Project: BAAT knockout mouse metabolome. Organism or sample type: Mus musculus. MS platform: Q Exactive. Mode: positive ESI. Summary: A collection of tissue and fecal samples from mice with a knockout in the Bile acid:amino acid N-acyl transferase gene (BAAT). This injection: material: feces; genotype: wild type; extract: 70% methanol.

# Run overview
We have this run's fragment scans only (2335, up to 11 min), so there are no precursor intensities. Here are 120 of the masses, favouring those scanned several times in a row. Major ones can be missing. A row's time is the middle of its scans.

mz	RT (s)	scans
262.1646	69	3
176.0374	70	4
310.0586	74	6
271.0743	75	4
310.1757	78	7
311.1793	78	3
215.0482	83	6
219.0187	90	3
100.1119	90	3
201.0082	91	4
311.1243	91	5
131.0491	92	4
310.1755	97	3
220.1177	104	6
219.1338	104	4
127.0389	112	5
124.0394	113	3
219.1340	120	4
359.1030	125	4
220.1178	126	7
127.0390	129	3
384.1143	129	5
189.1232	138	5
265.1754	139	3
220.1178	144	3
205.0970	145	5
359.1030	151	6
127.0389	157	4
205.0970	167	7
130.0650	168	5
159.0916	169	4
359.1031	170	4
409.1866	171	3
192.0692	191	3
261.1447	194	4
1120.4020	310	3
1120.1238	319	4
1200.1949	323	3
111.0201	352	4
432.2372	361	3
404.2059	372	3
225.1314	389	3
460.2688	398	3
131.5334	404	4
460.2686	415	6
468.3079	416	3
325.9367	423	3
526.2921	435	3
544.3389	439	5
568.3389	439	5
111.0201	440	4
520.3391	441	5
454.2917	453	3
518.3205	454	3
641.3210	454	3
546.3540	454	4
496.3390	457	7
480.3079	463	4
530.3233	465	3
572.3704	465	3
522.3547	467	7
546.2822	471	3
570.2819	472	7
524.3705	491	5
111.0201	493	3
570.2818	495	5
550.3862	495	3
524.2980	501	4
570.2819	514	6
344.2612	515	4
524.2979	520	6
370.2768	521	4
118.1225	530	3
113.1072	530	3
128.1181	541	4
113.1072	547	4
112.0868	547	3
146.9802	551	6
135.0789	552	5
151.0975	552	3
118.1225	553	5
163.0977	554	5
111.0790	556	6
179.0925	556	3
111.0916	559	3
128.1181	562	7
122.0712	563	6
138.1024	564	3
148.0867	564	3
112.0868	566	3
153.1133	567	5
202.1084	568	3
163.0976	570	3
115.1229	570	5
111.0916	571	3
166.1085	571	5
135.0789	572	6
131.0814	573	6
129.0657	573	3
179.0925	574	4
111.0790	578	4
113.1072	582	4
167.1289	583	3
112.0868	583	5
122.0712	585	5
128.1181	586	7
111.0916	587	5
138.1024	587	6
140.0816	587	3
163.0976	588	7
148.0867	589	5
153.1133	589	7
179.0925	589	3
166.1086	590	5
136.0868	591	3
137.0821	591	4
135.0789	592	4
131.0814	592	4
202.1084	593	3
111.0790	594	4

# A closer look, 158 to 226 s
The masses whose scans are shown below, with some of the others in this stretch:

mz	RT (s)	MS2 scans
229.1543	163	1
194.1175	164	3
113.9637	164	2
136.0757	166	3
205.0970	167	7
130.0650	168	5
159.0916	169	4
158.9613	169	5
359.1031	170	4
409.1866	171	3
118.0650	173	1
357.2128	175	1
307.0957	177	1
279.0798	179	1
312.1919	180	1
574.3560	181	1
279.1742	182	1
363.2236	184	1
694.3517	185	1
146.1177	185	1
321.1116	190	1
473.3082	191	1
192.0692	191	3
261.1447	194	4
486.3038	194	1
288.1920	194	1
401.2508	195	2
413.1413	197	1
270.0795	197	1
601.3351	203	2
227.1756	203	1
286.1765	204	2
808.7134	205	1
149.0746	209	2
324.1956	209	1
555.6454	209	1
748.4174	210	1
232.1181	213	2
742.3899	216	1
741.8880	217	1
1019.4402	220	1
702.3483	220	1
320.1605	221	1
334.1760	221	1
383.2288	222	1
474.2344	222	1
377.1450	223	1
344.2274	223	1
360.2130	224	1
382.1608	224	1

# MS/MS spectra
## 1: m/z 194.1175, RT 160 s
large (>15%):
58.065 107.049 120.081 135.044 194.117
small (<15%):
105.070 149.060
Tentatively (4-carboxyphenyl)methyl-trimethylazanium, C[N+](C)(C)Cc1ccc(C(=O)O)cc1 (C11H16NO2, [M]+).
Possible structures for C11H16NO2 [M]+ (probability):
  56% (4-carboxyphenyl)methyl-trimethylazanium, C[N+](C)(C)Cc1ccc(C(=O)O)cc1
  6% (3-carboxyphenyl)methyl-trimethylazanium, C[N+](C)(C)Cc1cccc(C(=O)O)c1
  38% none of these
Assigned peaks:
  58.065: C3H8N+ (C8H8O2 lost)
  105.070: C8H9+ (C3H7NO2 lost)
  107.049: C7H7O+ (C4H9NO lost)
  120.081: C8H10N+ (C3H6O2 lost)
  135.044: C8H7O2+ (C3H9N lost)
  149.060: C9H9O2+ (C2H7N lost)
  194.117: precursor

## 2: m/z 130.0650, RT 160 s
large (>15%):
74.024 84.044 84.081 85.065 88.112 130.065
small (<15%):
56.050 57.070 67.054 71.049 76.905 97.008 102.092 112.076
Unknown.

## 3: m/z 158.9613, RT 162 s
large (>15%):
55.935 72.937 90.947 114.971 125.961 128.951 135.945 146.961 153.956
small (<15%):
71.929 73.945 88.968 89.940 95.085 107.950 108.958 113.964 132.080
Likely salt cluster ion.

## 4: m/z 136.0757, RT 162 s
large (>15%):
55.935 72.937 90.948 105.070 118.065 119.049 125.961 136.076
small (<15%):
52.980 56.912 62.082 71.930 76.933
Ion formula C8H10NO+; adduct and structure open.

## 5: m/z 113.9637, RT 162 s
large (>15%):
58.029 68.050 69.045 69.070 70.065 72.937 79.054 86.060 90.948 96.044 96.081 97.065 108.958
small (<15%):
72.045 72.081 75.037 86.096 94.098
Probably not a sample metabolite as such: iron adduct ion, FeC2H4NO+.

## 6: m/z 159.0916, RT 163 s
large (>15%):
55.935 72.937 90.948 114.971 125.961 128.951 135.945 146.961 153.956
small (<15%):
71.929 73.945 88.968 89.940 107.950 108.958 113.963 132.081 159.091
Likely inorganic or metal-containing ion.

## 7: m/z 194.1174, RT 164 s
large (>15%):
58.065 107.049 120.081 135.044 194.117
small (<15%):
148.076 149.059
Tentatively (4-carboxyphenyl)methyl-trimethylazanium, C[N+](C)(C)Cc1ccc(C(=O)O)cc1 (C11H16NO2, [M]+).
Possible structures for C11H16NO2 [M]+ (probability):
  56% (4-carboxyphenyl)methyl-trimethylazanium, C[N+](C)(C)Cc1ccc(C(=O)O)cc1
  6% (3-carboxyphenyl)methyl-trimethylazanium, C[N+](C)(C)Cc1cccc(C(=O)O)c1
  38% none of these
Assigned peaks:
  58.065: C3H8N+ (C8H8O2 lost)
  107.049: C7H7O+ (C4H9NO lost)
  120.081: C8H10N+ (C3H6O2 lost)
  135.044: C8H7O2+ (C3H9N lost)
  148.076: C9H10NO+ (C2H6O lost)
  149.059: C9H9O2+ (C2H7N lost)
  194.117: precursor

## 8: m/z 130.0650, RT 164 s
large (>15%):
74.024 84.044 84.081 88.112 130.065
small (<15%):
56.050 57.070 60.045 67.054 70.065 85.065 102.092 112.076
Tentative composition C9H8N+. This spectrum alone may not be enough to confirm it. Much of the strong signal is not assigned to this ion.

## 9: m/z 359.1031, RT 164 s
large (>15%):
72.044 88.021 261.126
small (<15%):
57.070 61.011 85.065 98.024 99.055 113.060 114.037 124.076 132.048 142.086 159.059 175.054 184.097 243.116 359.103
[M+H]+ of C11H23N2O7PS, probably Phosphopantetheine, CC(C)(COP(=O)(O)O)C(O)C(=O)NCCC(=O)NCCS. Class: Organic phosphoric acids and derivatives.
Possible structures for C11H23N2O7PS [M+H]+ (probability):
  80% Phosphopantetheine, CC(C)(COP(=O)(O)O)C(O)C(=O)NCCC(=O)NCCS
  20% none of these
Assigned peaks:
  61.011: C2H5S+
  72.044: C3H6NO+
  88.021: C3H6NS+
  99.055: C4H7N2O+
  114.037: C5H8NS+
  132.048: C5H10NOS+ from *CCC(=O)NCCS
  142.086: C7H12NO2+
  159.059: C6H11N2OS+
  184.097: C9H14NO3+
  261.126: C11H21N2O3S+ from *CC(C)(C)C(O)C(=O)NCCC(=O)NCCS
  359.103: precursor

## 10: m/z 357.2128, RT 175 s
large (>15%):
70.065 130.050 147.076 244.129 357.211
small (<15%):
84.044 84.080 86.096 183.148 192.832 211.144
Likely formula C16H28N4O5 ([M+H]+, ion C16H29N4O5+).
Possible structures for C16H28N4O5 [M+H]+ (probability):
  24% Leu-Pro-Gln, CC(C)CC(N)C(=O)N1CCCC1C(=O)NC(CCC(N)=O)C(=O)O
  15% Ile-Pro-Gln, CCC(C)C(N)C(=O)N1CCCC1C(=O)NC(CCC(N)=O)C(=O)O
  61% none of these
Assigned peaks:
  70.065: C4H8N+
  84.044: C4H6NO+
  84.080: C5H10N+
  86.096: C5H12N+
  130.050: C5H8NO3+
  147.076: C5H11N2O3+
  183.148: C10H19N2O+ (C6H10N2O4 lost)
  211.144: C11H19N2O2+ (C5H10N2O3 lost)
  244.129: C10H18N3O4+ (C6H11NO lost)
  357.211: precursor

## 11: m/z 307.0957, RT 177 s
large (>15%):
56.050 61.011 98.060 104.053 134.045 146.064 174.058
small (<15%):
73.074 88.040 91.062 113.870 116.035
Likely formula C11H18N2O6S ([M+H]+, ion C11H19N2O6S+). Class: Carboxylic acids and derivatives.
Possible structures for C11H18N2O6S [M+H]+ (probability):
  23% CSCCC(NC(C)=O)C(=O)NC(CC(=O)O)C(=O)O (in silico)
  77% none of these
Assigned peaks:
  56.050: C3H6N+
  61.011: C2H5S+
  88.040: C3H6NO2+
  98.060: C5H8NO+
  104.053: C4H10NS+
  116.035: C4H6NO3+ (C7H13NO3S lost)
  134.045: C4H8NO4+ (C7H11NO2S lost)
  146.064: C6H12NOS+ (C5H7NO5 lost)
  174.058: C7H12NO2S+ (C4H7NO4 lost)

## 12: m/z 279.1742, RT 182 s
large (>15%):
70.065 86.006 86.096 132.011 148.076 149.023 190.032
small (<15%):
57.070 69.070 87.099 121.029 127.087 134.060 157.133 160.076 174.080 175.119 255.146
Low-mass fragments fit 157.133 C8H17N2O+, 86.096 C5H12N+, 70.065 C4H8N+, 69.070 C5H9+, 57.070 C4H9+. Possible markers: 86.096 (leucine or isoleucine immonium), 70.065 (proline immonium).

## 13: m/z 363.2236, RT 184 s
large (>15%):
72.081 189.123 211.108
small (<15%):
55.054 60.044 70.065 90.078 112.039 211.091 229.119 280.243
Tentative composition C15H31N4O6+. This ion alone may not settle the call.
Assigned peaks:
  55.054: C4H7+
  60.044: C2H6NO+
  70.065: C4H8N+
  72.081: C4H10N+
  189.123: C8H17N2O3+ (C7H14N2O3 lost)
  229.119: C10H17N2O4+ (C5H14N2O2 lost)

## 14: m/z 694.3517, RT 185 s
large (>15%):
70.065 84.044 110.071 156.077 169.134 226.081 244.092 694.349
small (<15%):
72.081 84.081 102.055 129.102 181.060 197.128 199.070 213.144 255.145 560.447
Low-mass fragments fit 169.134 C9H17N2O+, 156.077 C6H10N3O2+, 129.102 C6H13N2O+, 110.071 C5H8N3+, 102.055 C4H8NO2+, 84.081 C5H10N+, 84.044 C4H6NO+, 72.081 C4H10N+, 70.065 C4H8N+. Possible markers: 110.071 (histidine immonium), 84.044 (glutamate or glutamine fragment), 70.065 (proline immonium).

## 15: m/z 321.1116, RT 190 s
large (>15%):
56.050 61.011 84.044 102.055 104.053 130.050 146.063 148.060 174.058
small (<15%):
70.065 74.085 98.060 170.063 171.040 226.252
Likely formula C12H20N2O6S ([M+H]+, ion C12H21N2O6S+). Class: Carboxylic acids and derivatives.
Possible structures for C12H20N2O6S [M+H]+ (probability):
  23% CSCCC(NC(C)=O)C(=O)NC(CCC(=O)O)C(=O)O (in silico)
  77% none of these
Assigned peaks:
  56.050: C3H6N+
  61.011: C2H5S+
  70.065: C4H8N+
  84.044: C4H6NO+
  98.060: C5H8NO+
  102.055: C4H8NO2+
  104.053: C4H10NS+
  130.050: C5H8NO3+ (C7H13NO3S lost)
  146.063: C6H12NOS+ (C6H9NO5 lost)
  148.060: C5H10NO4+ (C7H11NO2S lost)
  170.063: C8H12NOS+ (C4H9NO5 lost)
  171.040: C6H7N2O4+ (C6H14O2S lost)
  174.058: C7H12NO2S+ (C5H9NO4 lost)

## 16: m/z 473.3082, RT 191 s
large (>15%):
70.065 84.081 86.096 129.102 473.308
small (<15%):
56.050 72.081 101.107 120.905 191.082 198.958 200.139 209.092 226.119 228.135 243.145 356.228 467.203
Likely formula C21H40N6O6 ([M+H]+, ion C21H41N6O6+).
Possible structures for C21H40N6O6 [M+H]+ (probability):
  8% CC(C)CC(N)C(=O)NC(CC(N)=O)C(=O)NC(CCCCN)C(=O)NC(C(=O)O)C(C)C (in silico)
  3% CC(C)CC(NC(=O)C(CC(N)=O)NC(=O)C(N)CCCCN)C(=O)NC(C(=O)O)C(C)C (in silico)
  89% none of these
Assigned peaks:
  56.050: C3H6N+
  70.065: C4H8N+
  72.081: C4H10N+
  84.081: C5H10N+
  86.096: C5H12N+
  101.107: C5H13N2+
  129.102: C6H13N2O+
  200.139: C9H18N3O2+
  209.092: C10H13N2O3+
  226.119: C10H16N3O3+
  228.135: C10H18N3O3+
  243.145: C10H19N4O3+
  473.308: precursor

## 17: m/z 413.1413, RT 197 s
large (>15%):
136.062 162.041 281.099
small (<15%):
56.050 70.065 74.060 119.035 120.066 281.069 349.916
[M+H]+ of N6-Threonylcarbamoyladenosine (C15H20N6O8); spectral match. CC(O)C(NC(=O)Nc1ncnc2c1ncn2C1OC(CO)C(O)C1O)C(=O)O. Class: Nucleosides, nucleotides, and analogues / Purine nucleosides.
Assigned peaks:
  74.060: C3H8NO+
  119.035: C5H3N4+
  120.066: C4H10NO3+ from *NC(C(=O)O)C(C)O
  136.062: C5H6N5+ protonated adenine
  162.041: C6H4N5O+
  281.099: C10H13N6O4+ from *n1cnc2c(NC(=O)NC(C(=O)O)C(C)O)ncnc21

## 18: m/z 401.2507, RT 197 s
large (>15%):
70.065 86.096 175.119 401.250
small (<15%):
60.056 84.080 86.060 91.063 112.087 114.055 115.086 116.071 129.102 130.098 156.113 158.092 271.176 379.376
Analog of Pyroglutamylisoleucylarginine (CCC(C)C(NC(=O)C1CCC(=O)N1)C(=O)NC(CCCN=C(N)N)C(=O)O); mass difference +2.0157, +H2. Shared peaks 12, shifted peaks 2. Likely C17H32N6O5, observed as [M+H]+. Treat the relationship as a lead only.
Assigned peaks:
  70.065: C4H8N+
  84.080: C5H10N+
  86.060: C4H8NO+
  86.096: C5H12N+
  112.087: C5H10N3+
  115.086: C5H11N2O+
  116.071: C5H10NO2+
  130.098: C5H12N3O+
  156.113: C7H14N3O+
  158.092: C6H12N3O2+
  175.119: C6H15N4O2+
  271.176: C12H23N4O3+ (C5H10N2O2 lost)
  401.250: precursor

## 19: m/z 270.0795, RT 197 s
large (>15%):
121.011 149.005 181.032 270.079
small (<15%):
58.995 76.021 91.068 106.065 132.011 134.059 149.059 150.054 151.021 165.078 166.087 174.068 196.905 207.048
Likely formula C12H15NO4S ([M+H]+, ion C12H16NO4S+). Class: Carboxylic acids and derivatives.
Possible structures for C12H15NO4S [M+H]+ (probability):
  15% COc1cc(CC2NC(C(=O)O)CS2)ccc1O (in silico)
  85% none of these
Assigned peaks:
  58.995: C2H3S+
  106.065: C7H8N+ (C5H8O4S lost)
  121.011: C7H5S+ (C5H11NO4 lost)
  132.011: C4H6NO2S+ (C8H10O2 lost)
  134.059: C8H8NO+ (C4H8O3S lost)
  149.005: C8H5OS+ (C4H11NO3 lost)
  165.078: C9H11NO2+•
  166.087: C9H12NO2+ (C3H4O2S lost)
  181.032: C9H9O2S+ (C3H7NO2 lost)
  270.079: precursor

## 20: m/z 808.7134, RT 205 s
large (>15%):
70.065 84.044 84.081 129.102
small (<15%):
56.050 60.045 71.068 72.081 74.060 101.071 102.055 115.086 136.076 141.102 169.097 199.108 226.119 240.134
Low-mass fragments fit 169.097 C8H13N2O2+, 141.102 C7H13N2O+, 136.076 C8H10NO+, 129.102 C6H13N2O+, 115.086 C5H11N2O+, 102.055 C4H8NO2+, 84.081 C5H10N+, 84.044 C4H6NO+, 72.081 C4H10N+, 70.065 C4H8N+, 56.050 C3H6N+. Possible markers: 84.081 (lysine or pipecolate immonium), 84.044 (glutamate or glutamine fragment), 70.065 (proline immonium).

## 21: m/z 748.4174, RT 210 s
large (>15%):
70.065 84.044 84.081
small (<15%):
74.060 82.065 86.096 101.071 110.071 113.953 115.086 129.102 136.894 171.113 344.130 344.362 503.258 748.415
Low-mass fragments fit 129.102 C6H13N2O+, 110.071 C5H8N3+, 86.096 C5H12N+, 84.081 C5H10N+, 84.044 C4H6NO+, 82.065 C5H8N+, 74.060 C3H8NO+, 70.065 C4H8N+. Possible markers: 84.081 (lysine or pipecolate immonium), 84.044 (glutamate or glutamine fragment), 70.065 (proline immonium). Candidate ion formulas, none certain: C30H62N5O16+ 0.12.

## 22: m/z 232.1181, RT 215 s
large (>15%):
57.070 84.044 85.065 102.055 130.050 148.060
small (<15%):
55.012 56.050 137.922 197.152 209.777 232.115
Likely formula C10H17NO5 ([M+H]+, ion C10H18NO5+). Class: Carboxylic acids and derivatives.
Possible structures for C10H17NO5 [M+H]+ (probability):
  32% CC(C)CC(=O)NC(CCC(=O)O)C(=O)O
  3% Glu-C5:0, CCCCC(=O)NC(CCC(=O)O)C(=O)O (in silico)
  65% none of these
Assigned peaks:
  56.050: C3H6N+ (C7H12O5 lost)
  57.070: C4H9+ (C6H9NO5 lost)
  84.044: C4H6NO+ (C6H12O4 lost)
  85.065: C5H9O+ (C5H9NO4 lost)
  102.055: C4H8NO2+ (C6H10O3 lost)
  130.050: C5H8NO3+ (C5H10O2 lost)
  148.060: C5H10NO4+ (C5H8O lost)
  232.115: precursor

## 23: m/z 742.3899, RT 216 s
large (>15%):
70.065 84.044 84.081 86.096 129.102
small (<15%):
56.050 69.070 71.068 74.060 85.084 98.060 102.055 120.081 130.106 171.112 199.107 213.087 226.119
Low-mass fragments fit 129.102 C6H13N2O+, 120.081 C8H10N+, 102.055 C4H8NO2+, 98.060 C5H8NO+, 86.096 C5H12N+, 84.081 C5H10N+, 84.044 C4H6NO+, 74.060 C3H8NO+, 70.065 C4H8N+, 56.050 C3H6N+. Possible markers: 86.096 (leucine or isoleucine immonium), 84.081 (lysine or pipecolate immonium), 84.044 (glutamate or glutamine fragment). Candidate ion formulas, none certain: C39H56N3O11+ 0.10.

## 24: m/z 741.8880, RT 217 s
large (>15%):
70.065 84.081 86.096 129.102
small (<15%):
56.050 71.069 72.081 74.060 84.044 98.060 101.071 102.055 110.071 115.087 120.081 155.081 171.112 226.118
Low-mass fragments fit 129.102 C6H13N2O+, 120.081 C8H10N+, 115.087 C5H11N2O+, 101.071 C4H9N2O+, 98.060 C5H8NO+, 86.096 C5H12N+, 84.081 C5H10N+, 84.044 C4H6NO+, 70.065 C4H8N+, 56.050 C3H6N+. Possible markers: 86.096 (leucine or isoleucine immonium), 84.081 (lysine or pipecolate immonium), 70.065 (proline immonium).

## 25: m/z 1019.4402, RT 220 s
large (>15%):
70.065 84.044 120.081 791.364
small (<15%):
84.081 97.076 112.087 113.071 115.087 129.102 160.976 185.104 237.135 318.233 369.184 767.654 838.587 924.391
Low-mass fragments fit 129.102 C6H13N2O+, 120.081 C8H10N+, 115.087 C5H11N2O+, 113.071 C5H9N2O+, 97.076 C5H9N2+, 84.081 C5H10N+, 84.044 C4H6NO+, 70.065 C4H8N+. Possible markers: 120.081 (phenylalanine immonium), 84.044 (glutamate or glutamine fragment), 70.065 (proline immonium).

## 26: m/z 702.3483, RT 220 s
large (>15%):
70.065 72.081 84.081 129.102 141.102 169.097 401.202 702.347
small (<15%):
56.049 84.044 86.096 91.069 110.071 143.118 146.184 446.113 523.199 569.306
Likely formula C30H51N7O10S ([M+H]+, ion C30H52N7O10S+).
Assigned peaks:
  56.049: C3H6N+
  70.065: C4H8N+
  72.081: C4H10N+
  84.044: C4H6NO+
  84.081: C5H10N+
  86.096: C5H12N+
  110.071: C5H8N3+
  129.102: C6H13N2O+
  141.102: C7H13N2O+
  143.118: C7H15N2O+
  169.097: C8H13N2O2+
  401.202: C17H29N4O7+
  446.113: C18H24NO10S+
  702.347: precursor

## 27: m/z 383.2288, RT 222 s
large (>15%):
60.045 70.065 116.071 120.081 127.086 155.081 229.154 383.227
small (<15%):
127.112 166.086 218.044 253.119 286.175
Likely formula C18H30N4O5 ([M+H]+, ion C18H31N4O5+). Class: Polypeptides.
Possible structures for C18H30N4O5 [M+H]+ (probability):
  10% CC(C)CC(NC(=O)C1CCCN1C(=O)C1CCCN1C(=O)CN)C(=O)O (in silico)
  6% CCC(C)C(NC(=O)C1CCCN1C(=O)C1CCCN1C(=O)CN)C(=O)O (in silico)
  84% none of these
Assigned peaks:
  60.045: C2H6NO+
  70.065: C4H8N+
  116.071: C5H10NO2+
  120.081: C8H10N+
  127.086: C6H11N2O+
  127.112: C8H15O+
  155.081: C7H11N2O2+
  166.086: C9H12NO2+
  229.154: C11H21N2O3+ (C7H10N2O2 lost)
  253.119: C12H17N2O4+ (C6H14N2O lost)
  286.175: C13H24N3O4+ (C5H7NO lost)
  383.227: precursor

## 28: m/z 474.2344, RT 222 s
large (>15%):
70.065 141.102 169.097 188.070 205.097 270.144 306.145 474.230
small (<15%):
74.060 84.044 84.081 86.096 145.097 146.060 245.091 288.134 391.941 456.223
Likely formula C23H31N5O6 ([M+H]+, ion C23H32N5O6+). Class: Polypeptides.
Possible structures for C23H31N5O6 [M+H]+ (probability):
  21% CC(NC(=O)C1CCCN1)C(=O)NC(C(=O)NC(Cc1c[nH]c2ccccc12)C(=O)O)C(C)O (in silico)
  79% none of these
Assigned peaks:
  70.065: C4H8N+
  74.060: C3H8NO+
  84.044: C4H6NO+
  84.081: C5H10N+
  86.096: C5H12N+
  141.102: C7H13N2O+
  145.097: C6H13N2O2+
  146.060: C9H8NO+
  169.097: C8H13N2O2+
  188.070: C11H10NO2+
  205.097: C11H13N2O2+
  245.091: C13H13N2O3+
  270.144: C12H20N3O4+
  288.134: C15H18N3O3+ (C8H14N2O3 lost)
  306.145: C15H20N3O4+ (C8H12N2O2 lost)
  456.223: C23H30N5O5+ (H2O lost)
  474.230: precursor

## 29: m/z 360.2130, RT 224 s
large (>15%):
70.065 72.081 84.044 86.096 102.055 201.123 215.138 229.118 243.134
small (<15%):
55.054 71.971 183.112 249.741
[M+H]+ of C16H29N3O6; a weak lead is Glu-Val-Leu, CC(C)CC(NC(=O)C(NC(=O)C(N)CCC(=O)O)C(C)C)C(=O)O or something close to it. Class: Polypeptides.
Assigned peaks:
  55.054: C4H7+
  70.065: C4H8N+
  72.081: C4H10N+
  84.044: C4H6NO+
  86.096: C5H12N+
  102.055: C4H8NO2+
  183.112: C9H15N2O2+ (C7H15NO4 lost)
  201.123: C9H17N2O3+ (C7H13NO3 lost)
  215.138: C10H19N2O3+ (C6H11NO3 lost)
  229.118: C10H17N2O4+ (C6H13NO2 lost)
  243.134: C11H19N2O4+ (C5H11NO2 lost)

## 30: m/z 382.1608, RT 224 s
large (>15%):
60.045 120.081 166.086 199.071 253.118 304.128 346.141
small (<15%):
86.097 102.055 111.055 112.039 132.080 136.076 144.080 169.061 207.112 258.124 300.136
Likely formula C17H23N3O7 ([M+H]+, ion C17H24N3O7+). Class: Polypeptides.
Possible structures for C17H23N3O7 [M+H]+ (probability):
  17% CC(=O)NC(CO)C(=O)NC(CO)C(=O)NC(Cc1ccccc1)C(=O)O (in silico)
  3% Glu-Ser-Phe, NC(CCC(=O)O)C(=O)NC(CO)C(=O)NC(Cc1ccccc1)C(=O)O
  80% none of these
Assigned peaks:
  60.045: C2H6NO+
  86.097: C5H12N+
  102.055: C4H8NO2+
  111.055: C5H7N2O+
  112.039: C5H6NO2+
  120.081: C8H10N+
  132.080: C9H10N+
  144.080: C10H10N+
  166.086: C9H12NO2+
  169.061: C7H9N2O3+
  199.071: C8H11N2O4+ (C9H13NO3 lost)
  207.112: C11H15N2O2+ (C6H9NO5 lost)
  253.118: C12H17N2O4+ (C5H7NO3 lost)
  258.124: C14H16N3O2+ (C3H8O5 lost)
  304.128: C15H18N3O4+ (C2H6O3 lost)
  346.141: C17H20N3O5+ (2 H2O lost)

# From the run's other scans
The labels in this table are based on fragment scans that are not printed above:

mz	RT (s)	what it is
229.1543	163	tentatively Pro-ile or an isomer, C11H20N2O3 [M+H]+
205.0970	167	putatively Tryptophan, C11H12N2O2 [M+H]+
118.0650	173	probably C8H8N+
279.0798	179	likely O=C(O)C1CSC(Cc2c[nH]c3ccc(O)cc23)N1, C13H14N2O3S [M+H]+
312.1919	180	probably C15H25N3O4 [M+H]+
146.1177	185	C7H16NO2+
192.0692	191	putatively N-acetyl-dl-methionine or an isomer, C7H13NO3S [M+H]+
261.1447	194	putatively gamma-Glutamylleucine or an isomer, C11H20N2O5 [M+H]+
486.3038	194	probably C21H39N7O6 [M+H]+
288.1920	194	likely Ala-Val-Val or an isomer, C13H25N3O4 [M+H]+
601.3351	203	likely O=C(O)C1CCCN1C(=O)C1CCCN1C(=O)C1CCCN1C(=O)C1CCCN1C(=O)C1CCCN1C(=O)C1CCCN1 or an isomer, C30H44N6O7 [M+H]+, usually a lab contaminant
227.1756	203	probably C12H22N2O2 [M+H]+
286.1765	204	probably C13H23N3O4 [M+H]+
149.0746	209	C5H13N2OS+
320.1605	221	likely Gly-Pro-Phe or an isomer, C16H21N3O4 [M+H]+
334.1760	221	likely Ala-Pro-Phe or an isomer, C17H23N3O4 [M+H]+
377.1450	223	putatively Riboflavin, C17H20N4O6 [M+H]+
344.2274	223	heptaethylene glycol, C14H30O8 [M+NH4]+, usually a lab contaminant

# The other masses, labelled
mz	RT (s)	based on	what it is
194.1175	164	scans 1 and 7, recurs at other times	tentatively (4-carboxyphenyl)methyl-trimethylazanium, C11H16NO2 [M]+, usually a lab contaminant (perhaps background, or a peak's tail)
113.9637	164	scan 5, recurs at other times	probably an iron adduct ion (perhaps background, or a peak's tail)
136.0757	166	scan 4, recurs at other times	probably C8H10NO+ (perhaps background, or a peak's tail)
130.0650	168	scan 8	tentatively C9H8N+ (the spectrum may be mixed)
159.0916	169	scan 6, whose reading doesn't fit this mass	unassigned
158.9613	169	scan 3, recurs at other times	probably a salt cluster ion (perhaps background, or a peak's tail)
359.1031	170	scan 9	likely Phosphopantetheine, C11H23N2O7PS [M+H]+
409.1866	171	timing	probably [2M+H]+ of the molecule that gives 205.0970 (putatively Tryptophan)
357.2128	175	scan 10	probably C16H28N4O5 [M+H]+
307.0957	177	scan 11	probably C11H18N2O6S [M+H]+
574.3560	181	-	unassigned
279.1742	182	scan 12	unassigned
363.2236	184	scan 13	tentatively C15H31N4O6+
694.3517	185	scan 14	unassigned
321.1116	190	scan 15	probably C12H20N2O6S [M+H]+
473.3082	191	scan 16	probably C21H40N6O6 [M+H]+
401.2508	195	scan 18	probably C17H32N6O5 [M+H]+
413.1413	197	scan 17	putatively N6-Threonylcarbamoyladenosine, C15H20N6O8 [M+H]+
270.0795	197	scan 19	probably C12H15NO4S [M+H]+
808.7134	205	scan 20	unassigned
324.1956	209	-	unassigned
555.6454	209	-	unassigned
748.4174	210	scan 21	unassigned
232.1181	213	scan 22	probably C10H17NO5 [M+H]+
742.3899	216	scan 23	unassigned
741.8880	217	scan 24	unassigned
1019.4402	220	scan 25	unassigned
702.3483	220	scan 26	probably C30H51N7O10S [M+H]+
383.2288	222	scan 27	probably C18H30N4O5 [M+H]+
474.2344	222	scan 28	probably C23H31N5O6 [M+H]+
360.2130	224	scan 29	tentatively Glu-Val-Leu or an isomer, C16H29N3O6 [M+H]+
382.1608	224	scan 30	probably C17H23N3O7 [M+H]+

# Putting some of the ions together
- At 167 s, 2 masses probably come from one molecule, putatively Tryptophan (C11H12N2O2): 205.0970 [M+H]+ and 409.1866 [2M+H]+.